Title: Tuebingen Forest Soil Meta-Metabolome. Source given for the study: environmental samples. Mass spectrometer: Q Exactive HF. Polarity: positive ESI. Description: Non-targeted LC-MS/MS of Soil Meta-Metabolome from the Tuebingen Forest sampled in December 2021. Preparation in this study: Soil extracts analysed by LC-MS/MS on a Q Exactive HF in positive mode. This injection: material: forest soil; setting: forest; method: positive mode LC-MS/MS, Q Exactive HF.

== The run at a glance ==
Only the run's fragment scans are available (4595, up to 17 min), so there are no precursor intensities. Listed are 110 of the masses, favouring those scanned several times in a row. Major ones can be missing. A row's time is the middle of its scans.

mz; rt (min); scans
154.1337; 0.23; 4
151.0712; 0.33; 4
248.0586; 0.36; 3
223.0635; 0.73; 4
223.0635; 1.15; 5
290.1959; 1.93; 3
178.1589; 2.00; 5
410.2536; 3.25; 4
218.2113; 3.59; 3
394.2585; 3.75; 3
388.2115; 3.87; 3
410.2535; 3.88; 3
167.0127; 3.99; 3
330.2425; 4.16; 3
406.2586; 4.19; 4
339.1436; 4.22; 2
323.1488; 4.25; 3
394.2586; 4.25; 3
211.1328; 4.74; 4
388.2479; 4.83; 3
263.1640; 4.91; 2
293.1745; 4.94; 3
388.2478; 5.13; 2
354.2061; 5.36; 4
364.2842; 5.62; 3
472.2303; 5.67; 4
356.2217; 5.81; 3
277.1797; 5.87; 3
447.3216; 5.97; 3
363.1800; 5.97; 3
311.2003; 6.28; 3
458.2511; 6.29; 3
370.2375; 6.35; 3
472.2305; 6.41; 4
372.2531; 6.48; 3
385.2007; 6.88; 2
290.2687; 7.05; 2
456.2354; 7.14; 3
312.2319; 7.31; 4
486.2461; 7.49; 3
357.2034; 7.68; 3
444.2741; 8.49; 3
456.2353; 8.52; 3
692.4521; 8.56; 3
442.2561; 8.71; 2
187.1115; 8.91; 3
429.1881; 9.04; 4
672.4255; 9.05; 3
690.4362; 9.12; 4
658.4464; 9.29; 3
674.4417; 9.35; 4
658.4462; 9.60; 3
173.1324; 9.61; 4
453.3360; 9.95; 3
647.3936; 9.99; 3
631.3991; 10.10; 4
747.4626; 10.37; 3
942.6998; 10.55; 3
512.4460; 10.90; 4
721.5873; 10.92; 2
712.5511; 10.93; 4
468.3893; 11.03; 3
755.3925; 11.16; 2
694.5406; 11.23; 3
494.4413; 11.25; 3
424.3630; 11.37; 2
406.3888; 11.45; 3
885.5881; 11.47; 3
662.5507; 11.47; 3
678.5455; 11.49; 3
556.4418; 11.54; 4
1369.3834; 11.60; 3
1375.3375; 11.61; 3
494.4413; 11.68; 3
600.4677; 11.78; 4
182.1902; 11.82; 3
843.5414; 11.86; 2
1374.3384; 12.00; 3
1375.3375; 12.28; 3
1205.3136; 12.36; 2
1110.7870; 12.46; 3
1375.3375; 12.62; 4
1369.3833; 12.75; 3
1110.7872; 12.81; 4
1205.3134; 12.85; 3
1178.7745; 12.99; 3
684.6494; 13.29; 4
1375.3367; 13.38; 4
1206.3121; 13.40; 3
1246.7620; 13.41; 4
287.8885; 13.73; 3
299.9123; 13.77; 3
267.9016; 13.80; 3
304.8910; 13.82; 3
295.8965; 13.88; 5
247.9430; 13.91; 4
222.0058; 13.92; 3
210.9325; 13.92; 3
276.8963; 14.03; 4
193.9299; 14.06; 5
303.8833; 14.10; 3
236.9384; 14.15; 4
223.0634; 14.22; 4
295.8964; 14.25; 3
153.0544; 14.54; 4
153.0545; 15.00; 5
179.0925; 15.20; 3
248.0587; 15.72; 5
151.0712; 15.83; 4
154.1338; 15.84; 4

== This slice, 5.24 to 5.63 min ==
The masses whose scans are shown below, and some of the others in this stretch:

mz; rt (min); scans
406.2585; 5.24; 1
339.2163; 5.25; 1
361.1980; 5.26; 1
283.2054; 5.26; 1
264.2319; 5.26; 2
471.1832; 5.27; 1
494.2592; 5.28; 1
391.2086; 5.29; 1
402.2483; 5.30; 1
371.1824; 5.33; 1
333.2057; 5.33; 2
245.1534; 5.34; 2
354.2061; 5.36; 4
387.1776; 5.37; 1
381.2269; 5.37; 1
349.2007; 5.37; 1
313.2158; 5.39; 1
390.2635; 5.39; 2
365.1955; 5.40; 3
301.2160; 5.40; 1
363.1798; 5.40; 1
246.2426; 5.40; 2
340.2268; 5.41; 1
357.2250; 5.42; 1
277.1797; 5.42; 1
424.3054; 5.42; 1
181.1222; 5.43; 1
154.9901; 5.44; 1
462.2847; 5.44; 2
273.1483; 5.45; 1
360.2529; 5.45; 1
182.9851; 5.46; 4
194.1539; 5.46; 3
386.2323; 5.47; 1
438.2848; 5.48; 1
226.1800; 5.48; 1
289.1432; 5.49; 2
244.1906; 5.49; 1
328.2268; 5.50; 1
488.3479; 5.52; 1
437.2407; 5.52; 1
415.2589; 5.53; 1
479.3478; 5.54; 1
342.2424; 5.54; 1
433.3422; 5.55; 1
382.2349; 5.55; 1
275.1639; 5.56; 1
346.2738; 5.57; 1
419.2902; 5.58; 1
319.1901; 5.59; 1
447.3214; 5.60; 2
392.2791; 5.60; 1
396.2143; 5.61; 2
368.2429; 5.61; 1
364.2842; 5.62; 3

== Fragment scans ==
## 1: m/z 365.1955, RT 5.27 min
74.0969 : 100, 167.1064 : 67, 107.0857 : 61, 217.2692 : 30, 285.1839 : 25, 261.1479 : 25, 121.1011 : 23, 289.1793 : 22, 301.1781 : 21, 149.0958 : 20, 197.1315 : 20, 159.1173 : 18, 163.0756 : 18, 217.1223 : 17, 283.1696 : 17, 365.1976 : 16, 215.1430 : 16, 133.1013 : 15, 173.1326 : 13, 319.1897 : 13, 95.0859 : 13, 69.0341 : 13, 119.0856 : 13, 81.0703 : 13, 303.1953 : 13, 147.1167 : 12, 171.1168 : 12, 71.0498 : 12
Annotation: Likely formula C20H28O6 ([M+H]+, ion C20H29O6+).
Fragment ions:
- 365.1976 precursor
- 319.1897 C19H27O4+ (CH2O2 lost)
- 303.1953 C19H27O3+ (CH2O3 lost)
- 289.1793 C18H25O3+ (C2H4O3 lost)
- 283.1696 C19H23O2+
- 261.1479 C16H21O3+
- 217.1223 C14H17O2+
- 215.1430 C15H19O+
- 167.1064 C10H15O2+
- 163.0756 C10H11O2+
- 149.0958 C10H13O+
- 119.0856 C9H11+
- 107.0857 C8H11+
- 95.0859 C7H11+
- 81.0703 C6H9+
- 71.0498 C4H7O+
- 69.0341 C4H5O+

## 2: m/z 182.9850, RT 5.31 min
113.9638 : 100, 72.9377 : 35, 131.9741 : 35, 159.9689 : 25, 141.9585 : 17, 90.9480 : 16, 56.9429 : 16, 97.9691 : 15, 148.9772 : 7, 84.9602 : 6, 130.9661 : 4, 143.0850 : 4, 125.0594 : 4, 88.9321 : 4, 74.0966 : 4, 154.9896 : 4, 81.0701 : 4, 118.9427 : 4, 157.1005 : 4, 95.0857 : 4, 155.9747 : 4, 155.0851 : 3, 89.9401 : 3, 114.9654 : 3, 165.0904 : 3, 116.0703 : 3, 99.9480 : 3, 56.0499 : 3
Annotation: Reads as inorganic or metal-containing ion.

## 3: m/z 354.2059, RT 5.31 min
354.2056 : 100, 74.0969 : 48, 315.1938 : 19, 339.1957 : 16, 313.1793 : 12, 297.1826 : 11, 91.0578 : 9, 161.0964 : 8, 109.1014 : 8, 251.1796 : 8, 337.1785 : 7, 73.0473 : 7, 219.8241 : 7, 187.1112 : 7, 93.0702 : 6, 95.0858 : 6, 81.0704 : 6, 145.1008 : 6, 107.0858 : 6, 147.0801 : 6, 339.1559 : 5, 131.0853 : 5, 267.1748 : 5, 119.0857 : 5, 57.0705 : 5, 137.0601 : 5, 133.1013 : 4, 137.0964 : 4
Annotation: Best ion formula, uncertain: C22H28NO3+.
Fragment ions:
- 354.2056 precursor
- 313.1793 C20H25O3+ (C2H3N lost)
- 267.1748 C19H23O+ (C3H5NO2 lost)
- 251.1796 C19H23+
- 187.1112 C13H15O+
- 161.0964 C11H13O+
- 147.0801 C10H11O+
- 137.0964 C9H13O+
- 137.0601 C8H9O2+
- 119.0857 C9H11+
- 109.1014 C8H13+
- 107.0858 C8H11+
- 95.0858 C7H11+
- 93.0702 C7H9+
- 81.0704 C6H9+
- 74.0969 C4H12N+
- 57.0705 C4H9+

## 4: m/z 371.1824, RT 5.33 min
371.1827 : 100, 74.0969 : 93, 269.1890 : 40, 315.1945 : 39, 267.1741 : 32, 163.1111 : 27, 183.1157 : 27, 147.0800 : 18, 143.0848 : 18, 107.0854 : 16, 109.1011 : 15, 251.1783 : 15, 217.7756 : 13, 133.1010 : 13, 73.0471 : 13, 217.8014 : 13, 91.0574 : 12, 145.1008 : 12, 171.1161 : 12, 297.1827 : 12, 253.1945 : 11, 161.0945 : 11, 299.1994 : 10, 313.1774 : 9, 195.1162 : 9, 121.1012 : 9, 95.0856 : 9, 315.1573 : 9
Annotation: Likely formula C20H28O5 ([M+Na]+, ion C20H28NaO5+).

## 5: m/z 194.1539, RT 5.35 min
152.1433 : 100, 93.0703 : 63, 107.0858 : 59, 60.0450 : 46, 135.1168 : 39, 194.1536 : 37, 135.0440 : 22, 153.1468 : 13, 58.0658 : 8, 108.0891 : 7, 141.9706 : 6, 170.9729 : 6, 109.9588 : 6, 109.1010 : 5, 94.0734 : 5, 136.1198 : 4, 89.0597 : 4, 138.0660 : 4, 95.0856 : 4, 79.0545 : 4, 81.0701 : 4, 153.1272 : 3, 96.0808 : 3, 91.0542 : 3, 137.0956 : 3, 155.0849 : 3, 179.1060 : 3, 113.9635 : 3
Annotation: Likely formula C12H19NO ([M+H]+, ion C12H20NO+).
Fragment ions:
- 194.1536 precursor
- 152.1433 C10H18N+ (C2H2O lost)
- 109.1010 C8H13+ (C4H7NO lost)
- 107.0858 C8H11+ (C4H9NO lost)
- 93.0703 C7H9+
- 60.0450 C2H6NO+
- 58.0658 C3H8N+

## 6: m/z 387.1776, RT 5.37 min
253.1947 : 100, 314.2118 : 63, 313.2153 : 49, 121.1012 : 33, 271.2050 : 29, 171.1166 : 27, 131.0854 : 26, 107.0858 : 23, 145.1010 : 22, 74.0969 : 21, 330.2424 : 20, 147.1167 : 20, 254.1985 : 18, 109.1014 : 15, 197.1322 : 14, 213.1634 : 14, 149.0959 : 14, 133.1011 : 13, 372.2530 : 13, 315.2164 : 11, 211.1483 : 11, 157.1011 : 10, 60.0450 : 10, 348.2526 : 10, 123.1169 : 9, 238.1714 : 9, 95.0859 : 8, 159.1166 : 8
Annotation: Best ion formula, uncertain: C20H28NaO6+.
Fragment ions:
- 213.1634 C16H21+
- 211.1483 C16H19+
- 197.1322 C15H17+
- 157.1011 C12H13+
- 149.0959 C10H13O+
- 123.1169 C9H15+
- 109.1014 C8H13+
- 107.0858 C8H11+
- 95.0859 C7H11+

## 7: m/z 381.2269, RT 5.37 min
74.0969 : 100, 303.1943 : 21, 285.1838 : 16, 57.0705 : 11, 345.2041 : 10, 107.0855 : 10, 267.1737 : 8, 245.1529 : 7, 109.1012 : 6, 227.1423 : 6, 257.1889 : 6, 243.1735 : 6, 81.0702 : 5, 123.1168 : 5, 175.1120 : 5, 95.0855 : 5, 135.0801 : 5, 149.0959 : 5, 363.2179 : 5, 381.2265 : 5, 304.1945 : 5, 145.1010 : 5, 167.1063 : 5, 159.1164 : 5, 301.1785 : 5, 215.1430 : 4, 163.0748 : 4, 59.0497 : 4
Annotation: Likely formula C21H32O6 ([M+H]+, ion C21H33O6+). Some main peaks are unassigned, so the spectrum may be mixed.

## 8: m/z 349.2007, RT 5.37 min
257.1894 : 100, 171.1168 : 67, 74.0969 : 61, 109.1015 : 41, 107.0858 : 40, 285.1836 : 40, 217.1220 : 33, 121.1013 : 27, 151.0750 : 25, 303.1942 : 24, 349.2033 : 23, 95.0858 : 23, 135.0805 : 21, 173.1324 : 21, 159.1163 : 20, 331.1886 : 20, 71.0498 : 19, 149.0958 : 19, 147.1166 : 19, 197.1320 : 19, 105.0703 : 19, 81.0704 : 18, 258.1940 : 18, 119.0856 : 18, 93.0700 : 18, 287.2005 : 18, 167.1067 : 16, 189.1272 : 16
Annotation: Likely formula C20H28O5 ([M+H]+, ion C20H29O5+).
Fragment ions:
- 349.2033 precursor
- 287.2005 C19H27O2+ (CH2O3 lost)
- 257.1894 C18H25O+ (C2H4O4 lost)
- 217.1220 C14H17O2+
- 197.1320 C15H17+
- 189.1272 C13H17O+
- 167.1067 C10H15O2+
- 151.0750 C9H11O2+
- 149.0958 C10H13O+
- 135.0805 C9H11O+
- 119.0856 C9H11+
- 109.1015 C8H13+
- 107.0858 C8H11+
- 105.0703 C8H9+
- 95.0858 C7H11+
- 93.0700 C7H9+
- 81.0704 C6H9+
- 71.0498 C4H7O+

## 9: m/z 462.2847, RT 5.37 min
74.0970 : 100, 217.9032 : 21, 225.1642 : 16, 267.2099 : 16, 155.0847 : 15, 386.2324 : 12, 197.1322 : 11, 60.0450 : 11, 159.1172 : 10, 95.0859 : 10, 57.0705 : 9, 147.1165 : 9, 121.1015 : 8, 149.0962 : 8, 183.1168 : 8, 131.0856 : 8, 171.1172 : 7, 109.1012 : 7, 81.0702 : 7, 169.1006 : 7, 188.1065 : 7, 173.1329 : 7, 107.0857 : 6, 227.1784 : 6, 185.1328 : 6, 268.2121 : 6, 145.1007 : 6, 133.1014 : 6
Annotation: Likely formula C26H39NO6 ([M+H]+, ion C26H40NO6+).
Fragment ions:
- 386.2324 C23H32NO4+ (C3H8O2 lost)
- 267.2099 C20H27+
- 225.1642 C17H21+
- 197.1322 C15H17+
- 188.1065 C12H14NO+
- 185.1328 C14H17+
- 183.1168 C14H15+
- 169.1006 C13H13+
- 155.0847 C12H11+
- 149.0962 C10H13O+
- 109.1012 C8H13+
- 107.0857 C8H11+
- 95.0859 C7H11+
- 81.0702 C6H9+
- 74.0970 C4H12N+
- 60.0450 C2H6NO+
- 57.0705 C4H9+

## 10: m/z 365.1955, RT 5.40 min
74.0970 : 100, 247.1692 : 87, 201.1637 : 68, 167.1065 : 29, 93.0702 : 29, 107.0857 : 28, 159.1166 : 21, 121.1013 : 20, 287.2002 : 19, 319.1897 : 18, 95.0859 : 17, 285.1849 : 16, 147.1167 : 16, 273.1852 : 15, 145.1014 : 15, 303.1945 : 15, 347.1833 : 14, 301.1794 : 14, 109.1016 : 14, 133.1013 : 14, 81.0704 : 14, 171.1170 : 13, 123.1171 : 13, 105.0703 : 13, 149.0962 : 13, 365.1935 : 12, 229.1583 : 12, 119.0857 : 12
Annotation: Likely formula C20H28O6 ([M+H]+, ion C20H29O6+).
Fragment ions:
- 365.1935 precursor
- 319.1897 C19H27O4+ (CH2O2 lost)
- 301.1794 C19H25O3+ (CH2O2 + H2O lost)
- 287.2002 C19H27O2+ (CH2O4 lost)
- 285.1849 C19H25O2+ (CH4O4 lost)
- 273.1852 C18H25O2+ (C2H4O4 lost)
- 247.1692 C16H23O2+
- 229.1583 C16H21O+
- 201.1637 C15H21+
- 167.1065 C10H15O2+
- 149.0962 C10H13O+
- 123.1171 C9H15+
- 119.0857 C9H11+
- 109.1016 C8H13+
- 107.0857 C8H11+
- 105.0703 C8H9+
- 95.0859 C7H11+
- 93.0702 C7H9+
- 81.0704 C6H9+

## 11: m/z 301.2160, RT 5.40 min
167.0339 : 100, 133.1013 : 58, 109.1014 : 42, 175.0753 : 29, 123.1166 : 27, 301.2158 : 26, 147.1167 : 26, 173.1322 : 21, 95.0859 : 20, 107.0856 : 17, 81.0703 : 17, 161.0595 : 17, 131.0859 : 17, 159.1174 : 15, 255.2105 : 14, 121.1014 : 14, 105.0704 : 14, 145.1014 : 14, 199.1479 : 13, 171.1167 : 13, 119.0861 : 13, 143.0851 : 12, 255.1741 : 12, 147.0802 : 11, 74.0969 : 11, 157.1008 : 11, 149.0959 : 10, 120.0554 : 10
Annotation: Composition C20H29O2+; not identified further.
Fragment ions:
- 301.2158 precursor
- 255.2105 C19H27+ (CH2O2 lost)
- 255.1741 C18H23O+ (C2H6O lost)
- 199.1479 C15H19+
- 175.0753 C11H11O2+
- 161.0595 C10H9O2+
- 157.1008 C12H13+
- 149.0959 C10H13O+
- 147.0802 C10H11O+
- 143.0851 C11H11+
- 123.1166 C9H15+
- 119.0861 C9H11+
- 109.1014 C8H13+
- 107.0856 C8H11+
- 105.0704 C8H9+
- 95.0859 C7H11+
- 81.0703 C6H9+

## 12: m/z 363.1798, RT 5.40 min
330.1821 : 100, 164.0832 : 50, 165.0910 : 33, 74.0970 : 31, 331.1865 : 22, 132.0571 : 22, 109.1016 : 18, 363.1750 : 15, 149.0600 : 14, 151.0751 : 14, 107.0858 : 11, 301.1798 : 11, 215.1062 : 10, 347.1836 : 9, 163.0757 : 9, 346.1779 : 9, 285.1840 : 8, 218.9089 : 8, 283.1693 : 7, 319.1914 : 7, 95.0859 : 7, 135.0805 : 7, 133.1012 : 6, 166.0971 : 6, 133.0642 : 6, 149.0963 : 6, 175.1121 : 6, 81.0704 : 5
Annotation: Best ion formula, uncertain: C20H27O6+.
Fragment ions:
- 319.1914 C19H27O4+ (CO2 lost)
- 301.1798 C19H25O3+ (CH2O3 lost)
- 283.1693 C19H23O2+ (CH4O4 lost)
- 215.1062 C14H15O2+
- 175.1121 C12H15O+
- 165.0910 C10H13O2+
- 164.0832 C10H12O2+•
- 163.0757 C10H11O2+
- 151.0751 C9H11O2+
- 149.0963 C10H13O+
- 149.0600 C9H9O2+
- 135.0805 C9H11O+
- 133.0642 C9H9O+
- 132.0571 C9H8O+•
- 109.1016 C8H13+
- 107.0858 C8H11+
- 95.0859 C7H11+
- 81.0704 C6H9+

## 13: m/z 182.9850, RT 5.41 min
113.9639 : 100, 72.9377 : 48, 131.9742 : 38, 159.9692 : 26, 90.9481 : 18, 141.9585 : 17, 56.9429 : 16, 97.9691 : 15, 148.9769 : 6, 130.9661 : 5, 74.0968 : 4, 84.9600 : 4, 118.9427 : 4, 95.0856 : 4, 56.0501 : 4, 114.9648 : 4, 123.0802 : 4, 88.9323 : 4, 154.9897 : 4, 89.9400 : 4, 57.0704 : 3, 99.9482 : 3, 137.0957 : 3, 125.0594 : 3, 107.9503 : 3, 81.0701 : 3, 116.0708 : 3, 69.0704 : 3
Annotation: Reads as inorganic or metal-containing ion.

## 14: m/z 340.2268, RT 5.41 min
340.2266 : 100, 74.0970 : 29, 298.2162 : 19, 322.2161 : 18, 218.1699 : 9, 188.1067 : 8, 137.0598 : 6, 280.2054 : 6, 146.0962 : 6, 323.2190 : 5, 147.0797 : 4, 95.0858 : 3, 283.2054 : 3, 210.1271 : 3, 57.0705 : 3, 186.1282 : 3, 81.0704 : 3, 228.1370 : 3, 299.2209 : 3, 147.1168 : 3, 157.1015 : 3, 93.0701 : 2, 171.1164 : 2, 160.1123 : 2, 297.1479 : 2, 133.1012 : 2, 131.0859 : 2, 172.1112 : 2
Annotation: Likely formula C22H29NO2 ([M+H]+, ion C22H30NO2+).
Fragment ions:
- 340.2266 precursor
- 322.2161 C22H28NO+ (H2O lost)
- 298.2162 C20H28NO+ (C2H2O lost)
- 283.2054 C20H27O+ (C2H3NO lost)
- 280.2054 C20H26N+ (C2H4O2 lost)
- 210.1271 C15H16N+
- 188.1067 C12H14NO+
- 186.1282 C13H16N+
- 160.1123 C11H14N+
- 157.1015 C12H13+
- 147.0797 C10H11O+
- 146.0962 C10H12N+
- 137.0598 C8H9O2+
- 95.0858 C7H11+
- 93.0701 C7H9+
- 81.0704 C6H9+
- 74.0970 C4H12N+
- 57.0705 C4H9+

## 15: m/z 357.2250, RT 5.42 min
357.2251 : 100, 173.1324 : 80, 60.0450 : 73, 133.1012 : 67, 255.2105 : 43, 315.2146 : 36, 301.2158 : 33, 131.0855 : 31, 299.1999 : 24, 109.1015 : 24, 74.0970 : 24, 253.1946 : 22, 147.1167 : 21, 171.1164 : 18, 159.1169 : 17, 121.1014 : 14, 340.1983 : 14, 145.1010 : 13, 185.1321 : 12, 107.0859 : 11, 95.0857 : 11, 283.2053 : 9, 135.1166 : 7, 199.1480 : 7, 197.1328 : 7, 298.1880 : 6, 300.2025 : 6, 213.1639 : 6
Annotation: Best ion formula, uncertain: C22H30NO3+. The selected precursor is its M+1 isotope peak.

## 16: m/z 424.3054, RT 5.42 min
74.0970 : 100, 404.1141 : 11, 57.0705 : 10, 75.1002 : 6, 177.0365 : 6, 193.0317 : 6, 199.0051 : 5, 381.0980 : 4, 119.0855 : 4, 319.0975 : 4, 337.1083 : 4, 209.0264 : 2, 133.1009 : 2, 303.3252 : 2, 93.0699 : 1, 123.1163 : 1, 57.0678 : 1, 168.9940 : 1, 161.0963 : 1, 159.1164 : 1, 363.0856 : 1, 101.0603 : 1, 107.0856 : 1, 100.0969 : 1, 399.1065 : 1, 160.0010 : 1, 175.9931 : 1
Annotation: Best ion formula, uncertain: C24H42NO5+.
Fragment ions:
- 74.0970 C4H12N+
- 57.0705 C4H9+

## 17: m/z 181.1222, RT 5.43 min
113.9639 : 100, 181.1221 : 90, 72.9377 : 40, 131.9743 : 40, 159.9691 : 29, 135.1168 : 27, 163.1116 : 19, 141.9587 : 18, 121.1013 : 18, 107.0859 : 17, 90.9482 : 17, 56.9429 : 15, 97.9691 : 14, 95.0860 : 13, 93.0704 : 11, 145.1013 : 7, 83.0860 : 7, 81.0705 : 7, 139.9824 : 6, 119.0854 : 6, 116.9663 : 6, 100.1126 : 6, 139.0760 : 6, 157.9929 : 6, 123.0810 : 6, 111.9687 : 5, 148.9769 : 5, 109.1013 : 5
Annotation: Composition C11H17O2+; not identified further. This scan alone may not settle the call. Some main peaks are unassigned, so the spectrum may be mixed.

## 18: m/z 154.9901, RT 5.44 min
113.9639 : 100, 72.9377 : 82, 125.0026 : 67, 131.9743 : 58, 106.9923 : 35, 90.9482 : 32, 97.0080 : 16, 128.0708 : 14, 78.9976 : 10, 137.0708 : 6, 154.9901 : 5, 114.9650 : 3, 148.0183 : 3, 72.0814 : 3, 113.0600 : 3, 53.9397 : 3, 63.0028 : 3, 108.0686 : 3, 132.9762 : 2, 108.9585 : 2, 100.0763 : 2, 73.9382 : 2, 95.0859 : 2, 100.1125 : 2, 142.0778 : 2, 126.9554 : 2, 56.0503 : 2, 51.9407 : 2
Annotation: Probably not a sample metabolite as such: iron adduct ion, FeC4H7N2O+.

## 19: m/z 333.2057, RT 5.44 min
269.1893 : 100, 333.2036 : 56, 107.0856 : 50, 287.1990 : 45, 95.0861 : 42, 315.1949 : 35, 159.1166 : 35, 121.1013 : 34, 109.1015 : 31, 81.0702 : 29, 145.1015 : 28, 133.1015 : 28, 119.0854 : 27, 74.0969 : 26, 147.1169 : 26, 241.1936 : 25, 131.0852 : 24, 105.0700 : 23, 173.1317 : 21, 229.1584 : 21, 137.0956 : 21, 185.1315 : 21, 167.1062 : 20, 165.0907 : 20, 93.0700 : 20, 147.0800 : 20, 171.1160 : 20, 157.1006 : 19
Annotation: Neutral losses: H2O to 315.1949, CH2O2 + H2O to 269.1893. Small ions: 119.0854 C9H11+, 109.1015 C8H13+, 107.0856 C8H11+, 105.0700 C8H9+, 93.0700 C7H9+, 81.0702 C6H9+, 74.0969 C4H12N+.

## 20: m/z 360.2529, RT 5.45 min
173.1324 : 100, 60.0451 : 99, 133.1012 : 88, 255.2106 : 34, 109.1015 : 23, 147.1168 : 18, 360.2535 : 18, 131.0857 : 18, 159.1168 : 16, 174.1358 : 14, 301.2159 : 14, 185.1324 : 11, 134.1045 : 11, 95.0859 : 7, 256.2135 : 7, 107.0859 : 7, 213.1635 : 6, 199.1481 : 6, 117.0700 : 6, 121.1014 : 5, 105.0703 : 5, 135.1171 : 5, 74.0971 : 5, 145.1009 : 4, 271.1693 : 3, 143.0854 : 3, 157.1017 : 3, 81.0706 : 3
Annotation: Likely formula C22H33NO3 ([M+H]+, ion C22H34NO3+). Class: Prenol lipids.
Fragment ions:
- 360.2535 precursor
- 301.2159 C20H29O2+ (C2H5NO lost)
- 255.2106 C19H27+
- 213.1635 C16H21+
- 199.1481 C15H19+
- 185.1324 C14H17+
- 117.0700 C9H9+
- 109.1015 C8H13+
- 107.0859 C8H11+
- 105.0703 C8H9+
- 95.0859 C7H11+
- 74.0971 C4H12N+
- 60.0451 C2H6NO+

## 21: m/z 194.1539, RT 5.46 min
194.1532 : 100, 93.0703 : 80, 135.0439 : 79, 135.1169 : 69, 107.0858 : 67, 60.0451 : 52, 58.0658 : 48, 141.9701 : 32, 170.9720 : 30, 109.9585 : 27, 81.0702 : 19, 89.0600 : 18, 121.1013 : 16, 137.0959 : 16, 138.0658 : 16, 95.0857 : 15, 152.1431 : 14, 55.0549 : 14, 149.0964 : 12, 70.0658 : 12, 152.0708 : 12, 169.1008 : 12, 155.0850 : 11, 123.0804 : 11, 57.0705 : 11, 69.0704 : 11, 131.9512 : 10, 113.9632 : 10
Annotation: Likely formula C12H19NO ([M+H]+, ion C12H20NO+).
Fragment ions:
- 194.1532 precursor
- 152.1431 C10H18N+ (C2H2O lost)
- 149.0964 C10H13O+ (C2H7N lost)
- 137.0959 C9H13O+ (C3H7N lost)
- 123.0804 C8H11O+ (C4H9N lost)
- 107.0858 C8H11+ (C4H9NO lost)
- 95.0857 C7H11+ (C5H9NO lost)
- 93.0703 C7H9+
- 81.0702 C6H9+
- 70.0658 C4H8N+
- 69.0704 C5H9+
- 60.0451 C2H6NO+
- 58.0658 C3H8N+
- 57.0705 C4H9+
- 55.0549 C4H7+

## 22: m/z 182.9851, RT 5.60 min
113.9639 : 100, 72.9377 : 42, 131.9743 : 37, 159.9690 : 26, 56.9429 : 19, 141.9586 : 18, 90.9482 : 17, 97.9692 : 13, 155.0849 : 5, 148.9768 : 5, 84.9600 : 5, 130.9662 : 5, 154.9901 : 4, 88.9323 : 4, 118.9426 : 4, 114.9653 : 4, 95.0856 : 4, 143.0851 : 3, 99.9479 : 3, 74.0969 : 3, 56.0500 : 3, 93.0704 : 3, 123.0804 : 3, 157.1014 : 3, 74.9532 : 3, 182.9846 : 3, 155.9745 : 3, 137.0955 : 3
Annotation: Reads as inorganic or metal-containing ion.

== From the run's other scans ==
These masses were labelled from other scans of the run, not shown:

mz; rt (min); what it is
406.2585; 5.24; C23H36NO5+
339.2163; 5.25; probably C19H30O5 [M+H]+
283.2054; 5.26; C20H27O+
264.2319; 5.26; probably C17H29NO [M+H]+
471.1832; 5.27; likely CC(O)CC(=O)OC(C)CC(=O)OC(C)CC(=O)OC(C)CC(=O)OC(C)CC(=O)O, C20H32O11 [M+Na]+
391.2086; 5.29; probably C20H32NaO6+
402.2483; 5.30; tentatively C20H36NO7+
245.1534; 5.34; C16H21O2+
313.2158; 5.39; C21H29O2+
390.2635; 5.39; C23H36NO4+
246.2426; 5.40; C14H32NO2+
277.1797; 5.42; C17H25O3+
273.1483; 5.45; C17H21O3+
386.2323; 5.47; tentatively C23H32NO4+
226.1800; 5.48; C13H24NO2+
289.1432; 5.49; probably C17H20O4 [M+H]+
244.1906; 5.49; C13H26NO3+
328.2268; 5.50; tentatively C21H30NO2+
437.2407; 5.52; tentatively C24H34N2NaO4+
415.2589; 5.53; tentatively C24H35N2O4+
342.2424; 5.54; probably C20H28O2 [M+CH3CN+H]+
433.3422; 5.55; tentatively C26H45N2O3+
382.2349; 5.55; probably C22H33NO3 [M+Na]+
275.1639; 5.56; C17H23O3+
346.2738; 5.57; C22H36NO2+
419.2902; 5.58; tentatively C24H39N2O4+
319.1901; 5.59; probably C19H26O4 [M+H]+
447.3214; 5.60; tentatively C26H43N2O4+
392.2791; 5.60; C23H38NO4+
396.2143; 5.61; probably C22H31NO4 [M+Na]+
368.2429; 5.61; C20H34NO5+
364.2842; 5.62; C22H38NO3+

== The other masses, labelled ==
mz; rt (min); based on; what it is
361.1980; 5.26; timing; probably [M+Na]+ of the molecule that gives 339.2163 (C19H30O5)
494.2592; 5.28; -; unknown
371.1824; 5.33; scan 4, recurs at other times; probably C20H28O5 [M+Na]+ (perhaps background, or a peak's tail)
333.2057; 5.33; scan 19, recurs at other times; unknown (perhaps background, or a peak's tail)
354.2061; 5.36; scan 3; tentatively C22H28NO3+
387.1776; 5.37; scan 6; tentatively C20H28NaO6+
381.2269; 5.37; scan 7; probably C21H32O6 [M+H]+ (the spectrum may be mixed)
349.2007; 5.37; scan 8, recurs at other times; probably C20H28O5 [M+H]+ (perhaps background, or a peak's tail)
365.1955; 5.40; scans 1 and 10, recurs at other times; probably C20H28O6 [M+H]+ (perhaps background, or a peak's tail)
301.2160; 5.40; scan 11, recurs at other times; C20H29O2+ (perhaps background, or a peak's tail)
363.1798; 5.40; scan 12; tentatively C20H27O6+
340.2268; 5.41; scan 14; probably C22H29NO2 [M+H]+
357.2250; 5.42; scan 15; perhaps an isotope peak of C22H30NO3+
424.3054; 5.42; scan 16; tentatively C24H42NO5+
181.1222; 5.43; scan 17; probably C11H17O2+ (the spectrum may be mixed)
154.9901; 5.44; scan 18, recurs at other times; probably an iron adduct ion (perhaps background, or a peak's tail)
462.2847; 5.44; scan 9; probably C26H39NO6 [M+H]+
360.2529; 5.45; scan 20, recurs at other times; probably C22H33NO3 [M+H]+ (perhaps background, or a peak's tail)
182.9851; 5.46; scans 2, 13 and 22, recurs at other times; probably an inorganic or metal-containing ion (perhaps background, or a peak's tail)
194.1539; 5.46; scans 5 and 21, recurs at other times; probably C12H19NO [M+H]+ (perhaps background, or a peak's tail)
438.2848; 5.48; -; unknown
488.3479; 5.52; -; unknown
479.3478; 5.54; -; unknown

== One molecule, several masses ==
- At 5.25 min, 2 masses probably come from one molecule, C19H30O5: 339.2163 [M+H]+ and 361.1980 [M+Na]+.